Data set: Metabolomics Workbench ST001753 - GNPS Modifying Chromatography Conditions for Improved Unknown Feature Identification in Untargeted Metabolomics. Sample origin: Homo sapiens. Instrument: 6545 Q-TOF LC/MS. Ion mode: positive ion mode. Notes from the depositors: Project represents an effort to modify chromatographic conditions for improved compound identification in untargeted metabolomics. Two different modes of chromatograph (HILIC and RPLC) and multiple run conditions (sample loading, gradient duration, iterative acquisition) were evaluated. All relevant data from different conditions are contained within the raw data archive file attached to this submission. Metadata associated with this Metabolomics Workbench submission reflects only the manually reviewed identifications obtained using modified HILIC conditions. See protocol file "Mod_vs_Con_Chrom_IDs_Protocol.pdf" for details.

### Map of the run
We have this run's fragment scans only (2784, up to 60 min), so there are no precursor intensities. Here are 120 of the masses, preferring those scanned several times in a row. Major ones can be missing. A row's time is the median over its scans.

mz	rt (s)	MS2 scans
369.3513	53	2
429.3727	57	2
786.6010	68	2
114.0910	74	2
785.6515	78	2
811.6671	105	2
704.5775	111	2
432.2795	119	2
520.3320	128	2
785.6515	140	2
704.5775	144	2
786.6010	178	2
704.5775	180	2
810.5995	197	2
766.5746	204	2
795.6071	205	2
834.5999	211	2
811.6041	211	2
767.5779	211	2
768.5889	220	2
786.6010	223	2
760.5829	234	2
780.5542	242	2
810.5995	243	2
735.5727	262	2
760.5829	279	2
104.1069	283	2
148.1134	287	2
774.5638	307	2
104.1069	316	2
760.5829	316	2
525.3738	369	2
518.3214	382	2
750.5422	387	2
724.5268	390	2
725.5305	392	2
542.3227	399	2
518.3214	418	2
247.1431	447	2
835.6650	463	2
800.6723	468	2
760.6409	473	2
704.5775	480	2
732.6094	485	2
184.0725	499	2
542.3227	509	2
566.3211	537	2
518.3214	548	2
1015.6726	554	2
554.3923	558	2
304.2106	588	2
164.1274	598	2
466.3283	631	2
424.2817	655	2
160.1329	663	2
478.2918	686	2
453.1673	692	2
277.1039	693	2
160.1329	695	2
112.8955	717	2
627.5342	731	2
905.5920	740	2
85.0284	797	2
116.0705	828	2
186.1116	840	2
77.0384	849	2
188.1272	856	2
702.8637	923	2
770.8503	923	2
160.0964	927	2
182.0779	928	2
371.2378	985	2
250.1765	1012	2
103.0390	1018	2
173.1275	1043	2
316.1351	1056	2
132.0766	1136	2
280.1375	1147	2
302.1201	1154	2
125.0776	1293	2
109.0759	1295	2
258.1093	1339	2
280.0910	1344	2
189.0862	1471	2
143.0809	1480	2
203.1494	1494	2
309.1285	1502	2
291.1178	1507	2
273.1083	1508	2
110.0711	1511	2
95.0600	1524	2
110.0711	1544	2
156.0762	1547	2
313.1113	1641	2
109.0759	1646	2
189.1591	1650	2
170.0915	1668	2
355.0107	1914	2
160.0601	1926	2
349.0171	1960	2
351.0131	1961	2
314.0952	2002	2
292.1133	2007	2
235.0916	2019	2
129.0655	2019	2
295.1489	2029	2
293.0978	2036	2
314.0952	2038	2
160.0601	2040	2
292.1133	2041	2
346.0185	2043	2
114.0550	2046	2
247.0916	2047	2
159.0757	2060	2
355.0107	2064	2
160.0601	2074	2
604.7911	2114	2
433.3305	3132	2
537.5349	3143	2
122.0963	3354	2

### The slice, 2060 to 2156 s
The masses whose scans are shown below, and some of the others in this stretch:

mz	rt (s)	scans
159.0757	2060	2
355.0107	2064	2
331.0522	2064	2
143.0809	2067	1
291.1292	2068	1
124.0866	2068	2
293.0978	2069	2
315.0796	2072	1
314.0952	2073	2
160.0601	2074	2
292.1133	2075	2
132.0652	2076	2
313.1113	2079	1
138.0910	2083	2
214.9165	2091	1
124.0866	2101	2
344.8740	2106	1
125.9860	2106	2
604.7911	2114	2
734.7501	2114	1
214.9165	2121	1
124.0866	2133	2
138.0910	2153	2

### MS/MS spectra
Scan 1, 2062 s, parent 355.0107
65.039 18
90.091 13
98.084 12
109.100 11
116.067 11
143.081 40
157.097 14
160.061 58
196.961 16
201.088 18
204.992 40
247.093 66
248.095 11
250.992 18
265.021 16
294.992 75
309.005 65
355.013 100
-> Neutral losses: CH2O2 to 309.005. By mass alone: 90.091 C4H12NO+, 65.039 C5H5+. Formula: undetermined. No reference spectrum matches.

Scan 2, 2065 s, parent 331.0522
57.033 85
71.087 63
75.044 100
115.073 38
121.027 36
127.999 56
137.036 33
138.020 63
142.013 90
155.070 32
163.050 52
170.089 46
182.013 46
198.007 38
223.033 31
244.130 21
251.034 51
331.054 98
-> Likely EDTA, O=C(O)CN(CCN(CC(=O)O)CC(=O)O)CC(=O)O (C10H16N2O8, [M+K]+). This ion alone may not settle the call. Estimated probability 0.73.
Assigned peaks: 57.033 = C3H5O+; 75.044 = C3H7O2+; 137.036 = C6H10KO+ (loss of C4H6N2O7); 142.013 = C5H4NO4+ (loss of C5H12KNO4); 155.070 = C8H11O3+ (loss of C2H5KN2O5); 163.050 = C8H7N2O2+; 223.033 = C4H12KN2O6+ (loss of C6H4O2); 331.054 = C10H16KN2O8+ (precursor)

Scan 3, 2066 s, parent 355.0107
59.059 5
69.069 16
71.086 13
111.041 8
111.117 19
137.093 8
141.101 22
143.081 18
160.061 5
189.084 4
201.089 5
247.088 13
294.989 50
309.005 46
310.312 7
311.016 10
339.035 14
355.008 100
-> Neutral losses: CH2O2 to 309.005, C2H4O2 to 294.989. By mass alone: 143.081 C6H11N2O2+, 111.117 C8H15+, 71.086 C5H11+, 69.069 C5H9+, 59.059 C2H7N2+. Ranked ion formulas (unconfirmed): C14H16BrN2O2S+, score 0.23. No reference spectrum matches.

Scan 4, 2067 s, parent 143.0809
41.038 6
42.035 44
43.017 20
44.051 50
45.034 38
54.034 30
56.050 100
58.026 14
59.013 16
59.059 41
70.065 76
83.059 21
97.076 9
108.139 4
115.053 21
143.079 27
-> C6H11N2O2+; most likely C6H10N2O2 as [M+H]+. No structure assigned. Estimated probability 0.70.
Assigned peaks: 41.038 = C3H5+ (loss of C3H6N2O2); 43.017 = C2H3O+ (loss of C4H8N2O); 45.034 = C2H5O+ (loss of C4H6N2O); 54.034 = C3H4N+ (loss of C3H7NO2); 56.050 = C3H6N+ (loss of C3H5NO2); 59.013 = C2H3O2+ (loss of C4H8N2); 59.059 = C2H7N2+ (loss of C4H4O2); 70.065 = C4H8N+ (loss of C2H3NO2); 97.076 = C5H9N2+ (loss of CH2O2)

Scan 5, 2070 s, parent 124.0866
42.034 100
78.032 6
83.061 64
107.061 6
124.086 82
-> The ion is C6H10N3+. Estimated probability 0.98.
Assigned peaks: 42.034 = C2H4N+ (loss of C4H6N2); 83.061 = C4H7N2+ (loss of C2H3N); 107.061 = C6H7N2+ (loss of NH3); 124.086 = C6H10N3+ (precursor)

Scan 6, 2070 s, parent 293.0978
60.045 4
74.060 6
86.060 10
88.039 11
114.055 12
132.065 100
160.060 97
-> EDTA, C10H16N2O8, [M+H]+, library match (level 2). SMILES C(C(=O)O)N(CCN(CC(=O)O)CC(=O)O)CC(=O)O. Belongs to Carboxylic acids and derivatives.
Assigned peaks: 60.045 = C2H6NO+; 74.060 = C3H8NO+; 86.060 = C4H8NO+; 88.039 = C3H6NO2+; 114.055 = C5H8NO2+ (loss of C5H9NO6); 132.065 = C5H10NO3+ (loss of C5H7NO5); 160.060 = C6H10NO4+ from *CCN(CC(=O)O)CC(=O)O

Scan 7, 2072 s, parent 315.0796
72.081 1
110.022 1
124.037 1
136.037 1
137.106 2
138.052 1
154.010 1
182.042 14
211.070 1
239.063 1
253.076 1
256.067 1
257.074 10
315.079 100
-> Putatively EDTA (C10H16N2O8, [M+Na]+): O=C(O)CN(CCN(CC(=O)O)CC(=O)O)CC(=O)O. (Carboxylic acids and derivatives).
Assigned peaks: 72.081 = C4H10N+; 138.052 = C5H9NNaO2+ (loss of C5H7NO6); 154.010 = C4H5NNaO4+ (loss of C6H11NO4); 182.042 = C6H9NNaO4+ (loss of C4H7NO4); 239.063 = C8H12N2NaO5+ (loss of C2H4O3); 257.074 = C8H14N2NaO6+ (loss of C2H2O2); 315.079 = C10H16N2NaO8+ (precursor)

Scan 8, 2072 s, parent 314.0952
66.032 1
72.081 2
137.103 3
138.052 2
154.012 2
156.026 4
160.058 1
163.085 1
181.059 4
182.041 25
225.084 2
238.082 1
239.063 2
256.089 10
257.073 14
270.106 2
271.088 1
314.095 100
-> [M+Na]+ of C10H17N3O7; best candidate, uncertain: NC(=O)CN(CCN(CC(=O)O)CC(=O)O)CC(=O)O. Estimated probability 0.52. Likely class: Carboxylic acids and derivatives.
Assigned peaks: 66.032 = C2H5NNa+; 72.081 = C4H10N+; 138.052 = C5H9NNaO2+ (loss of C5H8N2O5); 154.012 = C4H5NNaO4+ (loss of C6H12N2O3); 156.026 = C4H7NNaO4+ (loss of C6H10N2O3); 160.058 = C4H11NNaO4+ (loss of C6H6N2O3); 163.085 = C9H11N2O+; 181.059 = C6H10N2NaO3+ (loss of C4H7NO4); 225.084 = C8H14N2NaO4+ (loss of C2H3NO3); 238.082 = C10H12N3O4+; 239.063 = C8H12N2NaO5+ (loss of C2H5NO2); 256.089 = C8H15N3NaO5+ (loss of C2H2O2); 257.073 = C8H14N2NaO6+ (loss of C2H3NO); 270.106 = C9H17N3NaO5+ (loss of CO2); 271.088 = C9H16N2NaO6+ (loss of HNCO); 314.095 = C10H17N3NaO7+ (precursor)
Chance of each structure for C10H17N3O7 [M+Na]+: NC(=O)CN(CCN(CC(=O)O)CC(=O)O)CC(=O)O, p=52%; O=C(O)CNC(=O)CNCCN(CC(=O)O)CC(=O)O (in silico), p=4%; none of these, p=44%

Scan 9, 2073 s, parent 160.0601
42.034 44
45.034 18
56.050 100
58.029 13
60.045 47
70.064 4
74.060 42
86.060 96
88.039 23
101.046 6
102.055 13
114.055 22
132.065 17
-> The ion is C6H10NO4+. Estimated probability 0.99. Likely class: Carboxylic acids and derivatives.
Assigned peaks: 42.034 = C2H4N+ (loss of C4H6O4); 45.034 = C2H5O+ (loss of C4H5NO3); 56.050 = C3H6N+ (loss of C3H4O4); 58.029 = C2H4NO+ (loss of C4H6O3); 60.045 = C2H6NO+ (loss of C4H4O3); 70.064 = C4H8N+ (loss of C2H2O4); 74.060 = C3H8NO+ (loss of C3H2O3); 86.060 = C4H8NO+ (loss of C2H2O3); 88.039 = C3H6NO2+ (loss of C3H4O2); 102.055 = C4H8NO2+ (loss of C2H2O2); 114.055 = C5H8NO2+ (loss of CH2O2); 132.065 = C5H10NO3+ (loss of CO)

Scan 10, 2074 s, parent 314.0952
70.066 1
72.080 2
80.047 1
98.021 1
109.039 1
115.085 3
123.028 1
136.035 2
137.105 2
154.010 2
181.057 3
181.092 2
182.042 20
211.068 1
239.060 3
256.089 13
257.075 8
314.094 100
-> [M+Na]+ of C10H17N3O7; best candidate, uncertain: NC(=O)CN(CCN(CC(=O)O)CC(=O)O)CC(=O)O. Estimated probability 0.52. Likely class: Carboxylic acids and derivatives.
Assigned peaks: 70.066 = C4H8N+; 72.080 = C4H10N+; 80.047 = C3H7NNa+; 98.021 = C2H5NNaO2+; 109.039 = C5H5N2O+; 137.105 = C6H14N2Na+ (loss of C4H3NO7); 181.057 = C6H10N2NaO3+ (loss of C4H7NO4); 182.042 = C6H9NNaO4+ (loss of C4H8N2O3); 211.068 = C7H12N2NaO4+ (loss of C3H5NO3); 256.089 = C8H15N3NaO5+ (loss of C2H2O2); 314.094 = C10H17N3NaO7+ (precursor)
Chance of each structure for C10H17N3O7 [M+Na]+: NC(=O)CN(CCN(CC(=O)O)CC(=O)O)CC(=O)O, p=52%; O=C(O)CNC(=O)CNCCN(CC(=O)O)CC(=O)O (in silico), p=4%; none of these, p=44%

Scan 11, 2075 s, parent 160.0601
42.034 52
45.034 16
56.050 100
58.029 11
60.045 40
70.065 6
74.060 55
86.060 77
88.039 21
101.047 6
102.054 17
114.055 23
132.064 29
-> The ion is C6H10NO4+. Estimated probability 0.99. Likely class: Carboxylic acids and derivatives.
Assigned peaks: 42.034 = C2H4N+ (loss of C4H6O4); 45.034 = C2H5O+ (loss of C4H5NO3); 56.050 = C3H6N+ (loss of C3H4O4); 58.029 = C2H4NO+ (loss of C4H6O3); 60.045 = C2H6NO+ (loss of C4H4O3); 70.065 = C4H8N+ (loss of C2H2O4); 74.060 = C3H8NO+ (loss of C3H2O3); 86.060 = C4H8NO+ (loss of C2H2O3); 88.039 = C3H6NO2+ (loss of C3H4O2); 102.054 = C4H8NO2+ (loss of C2H2O2); 114.055 = C5H8NO2+ (loss of CH2O2); 132.064 = C5H10NO3+ (loss of CO)

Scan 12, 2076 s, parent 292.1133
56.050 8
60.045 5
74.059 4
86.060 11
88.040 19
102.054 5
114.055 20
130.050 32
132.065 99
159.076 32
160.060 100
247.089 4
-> Elutes with scan 8, and together they fit one molecule, C10H17N3O7, as [M+Na]+ there and [M+H]+ here. [M+H]+ of C10H17N3O7; best candidate, uncertain: NC(=O)CN(CCN(CC(=O)O)CC(=O)O)CC(=O)O. Estimated probability 0.51. Likely class: Carboxylic acids and derivatives.
Assigned peaks: 56.050 = C3H6N+; 60.045 = C2H6NO+; 74.059 = C3H8NO+; 86.060 = C4H8NO+; 88.040 = C3H6NO2+; 114.055 = C5H8NO2+ (loss of C5H10N2O5); 130.050 = C5H8NO3+ (loss of C5H10N2O4); 132.065 = C5H10NO3+ (loss of C5H8N2O4); 159.076 = C6H11N2O3+ (loss of C4H7NO4); 160.060 = C6H10NO4+ (loss of C4H8N2O3)
Chance of each structure for C10H17N3O7 [M+H]+: NC(=O)CN(CCN(CC(=O)O)CC(=O)O)CC(=O)O, p=51%; none of these, p=49%

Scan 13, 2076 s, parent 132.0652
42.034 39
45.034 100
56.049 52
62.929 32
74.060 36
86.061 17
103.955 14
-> The ion is C5H10NO3+. Estimated probability 0.95.
Assigned peaks: 42.034 = C2H4N+ (loss of C3H6O3); 45.034 = C2H5O+ (loss of C3H5NO2); 56.049 = C3H6N+ (loss of C2H4O3); 74.060 = C3H8NO+ (loss of C2H2O2); 86.061 = C4H8NO+ (loss of CH2O2)

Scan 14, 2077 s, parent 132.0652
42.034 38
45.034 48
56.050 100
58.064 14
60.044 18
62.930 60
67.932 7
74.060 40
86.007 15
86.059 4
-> The ion is C5H10NO3+. Estimated probability 0.95.
Assigned peaks: 42.034 = C2H4N+ (loss of C3H6O3); 45.034 = C2H5O+ (loss of C3H5NO2); 56.050 = C3H6N+ (loss of C2H4O3); 58.064 = C3H8N+ (loss of C2H2O3); 60.044 = C2H6NO+ (loss of C3H4O2); 74.060 = C3H8NO+ (loss of C2H2O2); 86.059 = C4H8NO+ (loss of CH2O2)

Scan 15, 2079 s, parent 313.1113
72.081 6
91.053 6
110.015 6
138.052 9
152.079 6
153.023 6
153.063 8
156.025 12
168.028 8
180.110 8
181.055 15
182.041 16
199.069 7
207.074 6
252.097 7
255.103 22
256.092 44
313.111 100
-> Ion formula probably C10H18N4NaO6+. Estimated probability 0.53.
Assigned peaks: 72.081 = C4H10N+; 152.079 = C5H11N3NaO+ (loss of C5H7NO5); 153.063 = C5H10N2NaO2+ (loss of C5H8N2O4); 168.028 = C7H6NO4+; 180.110 = C7H15N3NaO+ (loss of C3H3NO5); 199.069 = C6H12N2NaO4+ (loss of C4H6N2O2); 207.074 = C8H12N2NaO3+ (loss of C2H6N2O3); 256.092 = C10H14N3O5+; 313.111 = C10H18N4NaO6+ (precursor)

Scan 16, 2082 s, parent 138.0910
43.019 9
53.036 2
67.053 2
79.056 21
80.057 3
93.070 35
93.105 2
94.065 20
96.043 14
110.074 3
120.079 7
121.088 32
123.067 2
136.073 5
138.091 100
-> The ion is C8H12NO+. Estimated probability 1.00.
Assigned peaks: 43.019 = C2H3O+ (loss of C6H9N); 93.070 = C7H9+ (loss of CH3NO); 94.065 = C6H8N+ (loss of C2H4O); 96.043 = C5H6NO+ (loss of C3H6); 121.088 = C8H11N+•; 138.091 = C8H12NO+ (precursor)

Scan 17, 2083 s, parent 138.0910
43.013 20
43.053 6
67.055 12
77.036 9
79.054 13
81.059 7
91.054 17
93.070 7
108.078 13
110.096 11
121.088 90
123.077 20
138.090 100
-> C8H12NO+; most likely C8H11NO as [M+H]+. No structure assigned. Estimated probability 0.95.
Assigned peaks: 43.053 = C3H7+ (loss of C5H5NO); 67.055 = C5H7+ (loss of C3H5NO); 79.054 = C6H7+ (loss of C2H5NO); 91.054 = C7H7+ (loss of CH5NO); 93.070 = C7H9+ (loss of CH3NO); 110.096 = C7H12N+ (loss of CO); 121.088 = C8H11N+•; 138.090 = C8H12NO+ (precursor)
Chance of each structure for C8H11NO [M+H]+: 5-oxa-1-azatricyclo[5.2.1.04,10]dec-7-ene, C1=C2COC3CCN(C1)C23, p=19%; N-(4,4-dimethylcyclohexa-2,5-dien-1-ylidene)hydroxylamine, CC1(C)C=CC(=NO)C=C1, p=16%; ON=C1CCC2=C1CCC2, p=10%; none of these, p=55%

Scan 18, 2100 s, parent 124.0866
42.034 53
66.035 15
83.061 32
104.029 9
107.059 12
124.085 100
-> The ion is C6H10N3+. May be an in-source fragment. Estimated probability 1.00.
Assigned peaks: 42.034 = C2H4N+ (loss of C4H6N2); 83.061 = C4H7N2+ (loss of C2H3N); 107.059 = C6H7N2+ (loss of NH3); 124.085 = C6H10N3+ (precursor)

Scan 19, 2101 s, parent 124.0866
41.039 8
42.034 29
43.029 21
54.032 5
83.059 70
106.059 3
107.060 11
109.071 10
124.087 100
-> The ion is C6H10N3+. May be an in-source fragment. Estimated probability 1.00.
Assigned peaks: 41.039 = C3H5+ (loss of C3H5N3); 42.034 = C2H4N+ (loss of C4H6N2); 83.059 = C4H7N2+ (loss of C2H3N); 107.060 = C6H7N2+ (loss of NH3); 124.087 = C6H10N3+ (precursor)

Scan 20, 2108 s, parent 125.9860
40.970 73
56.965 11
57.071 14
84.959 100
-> Reads as inorganic or metal-containing ion. Estimated probability 0.80.

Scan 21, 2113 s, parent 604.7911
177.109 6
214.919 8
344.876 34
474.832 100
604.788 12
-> Reads as inorganic or metal-containing ion. Estimated probability 0.80.

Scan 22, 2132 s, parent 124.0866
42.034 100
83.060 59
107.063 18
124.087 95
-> The ion is C6H10N3+. Estimated probability 1.00.
Assigned peaks: 42.034 = C2H4N+ (loss of C4H6N2); 83.060 = C4H7N2+ (loss of C2H3N); 124.087 = C6H10N3+ (precursor)

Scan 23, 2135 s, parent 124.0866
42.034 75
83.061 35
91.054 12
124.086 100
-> The ion is C6H10N3+. Estimated probability 1.00. Likely class: Organonitrogen compounds.
Assigned peaks: 42.034 = C2H4N+ (loss of C4H6N2); 83.061 = C4H7N2+ (loss of C2H3N); 124.086 = C6H10N3+ (precursor)

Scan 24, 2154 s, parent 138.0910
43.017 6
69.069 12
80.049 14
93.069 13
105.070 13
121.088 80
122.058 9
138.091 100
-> The ion is C8H12NO+. Estimated probability 0.98.
Assigned peaks: 43.017 = C2H3O+ (loss of C6H9N); 69.069 = C5H9+ (loss of C3H3NO); 80.049 = C5H6N+ (loss of C3H6O); 93.069 = C7H9+ (loss of CH3NO); 121.088 = C8H11N+•; 138.091 = C8H12NO+ (precursor)
Chance of each structure: 1-hydroxy-2,3,4-trimethylpyridin-1-ium, Cc1cc[n+](O)c(C)c1C as [M]+, p=26%; N-(2,6-dimethylphenyl)hydroxylamine, Cc1cccc(C)c1NO as [M+H]+, p=9%; CC1=CCC(C=NO)=CC1 as [M+H]+, p=4%; none of these, p=61%

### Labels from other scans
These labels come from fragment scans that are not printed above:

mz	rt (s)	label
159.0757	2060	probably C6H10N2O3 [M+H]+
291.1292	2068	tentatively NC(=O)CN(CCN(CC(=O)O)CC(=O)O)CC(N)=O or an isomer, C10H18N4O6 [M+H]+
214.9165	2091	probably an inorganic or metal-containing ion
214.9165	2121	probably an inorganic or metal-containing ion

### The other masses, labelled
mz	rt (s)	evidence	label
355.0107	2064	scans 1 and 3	unknown
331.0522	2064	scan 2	likely EDTA, C10H16N2O8 [M+K]+, usually a lab contaminant
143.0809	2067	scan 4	probably C6H10N2O2 [M+H]+
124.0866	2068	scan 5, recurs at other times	C6H10N3+ (perhaps background, or a peak's tail)
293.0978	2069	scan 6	putatively EDTA, C10H16N2O8 [M+H]+, usually a lab contaminant
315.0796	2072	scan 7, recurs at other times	putatively EDTA, C10H16N2O8 [M+Na]+, usually a lab contaminant (perhaps background, or a peak's tail)
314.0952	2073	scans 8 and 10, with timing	probably [M+Na]+ of the molecule that gives 292.1133 (tentatively NC(=O)CN(CCN(CC(=O)O)CC(=O)O)CC(=O)O), usually a lab contaminant
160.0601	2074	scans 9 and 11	C6H10NO4+
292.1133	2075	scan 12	tentatively NC(=O)CN(CCN(CC(=O)O)CC(=O)O)CC(=O)O, C10H17N3O7 [M+H]+, usually a lab contaminant
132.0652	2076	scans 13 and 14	C5H10NO3+
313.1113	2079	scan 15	tentatively C10H18N4NaO6+
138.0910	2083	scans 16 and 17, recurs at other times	probably C8H11NO [M+H]+ (perhaps background, or a peak's tail)
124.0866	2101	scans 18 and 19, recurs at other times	C6H10N3+ (perhaps background, or a peak's tail)
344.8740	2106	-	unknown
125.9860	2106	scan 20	probably an inorganic or metal-containing ion
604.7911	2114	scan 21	probably an inorganic or metal-containing ion
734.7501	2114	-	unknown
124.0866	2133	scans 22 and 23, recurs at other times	C6H10N3+ (perhaps background, or a peak's tail)
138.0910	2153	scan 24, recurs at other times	C8H12NO+ (perhaps background, or a peak's tail)

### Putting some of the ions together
- At 2075 s, 2 masses probably come from one molecule, tentatively NC(=O)CN(CCN(CC(=O)O)CC(=O)O)CC(=O)O (C10H17N3O7), usually a lab contaminant: 292.1133 [M+H]+ and 314.0952 [M+Na]+.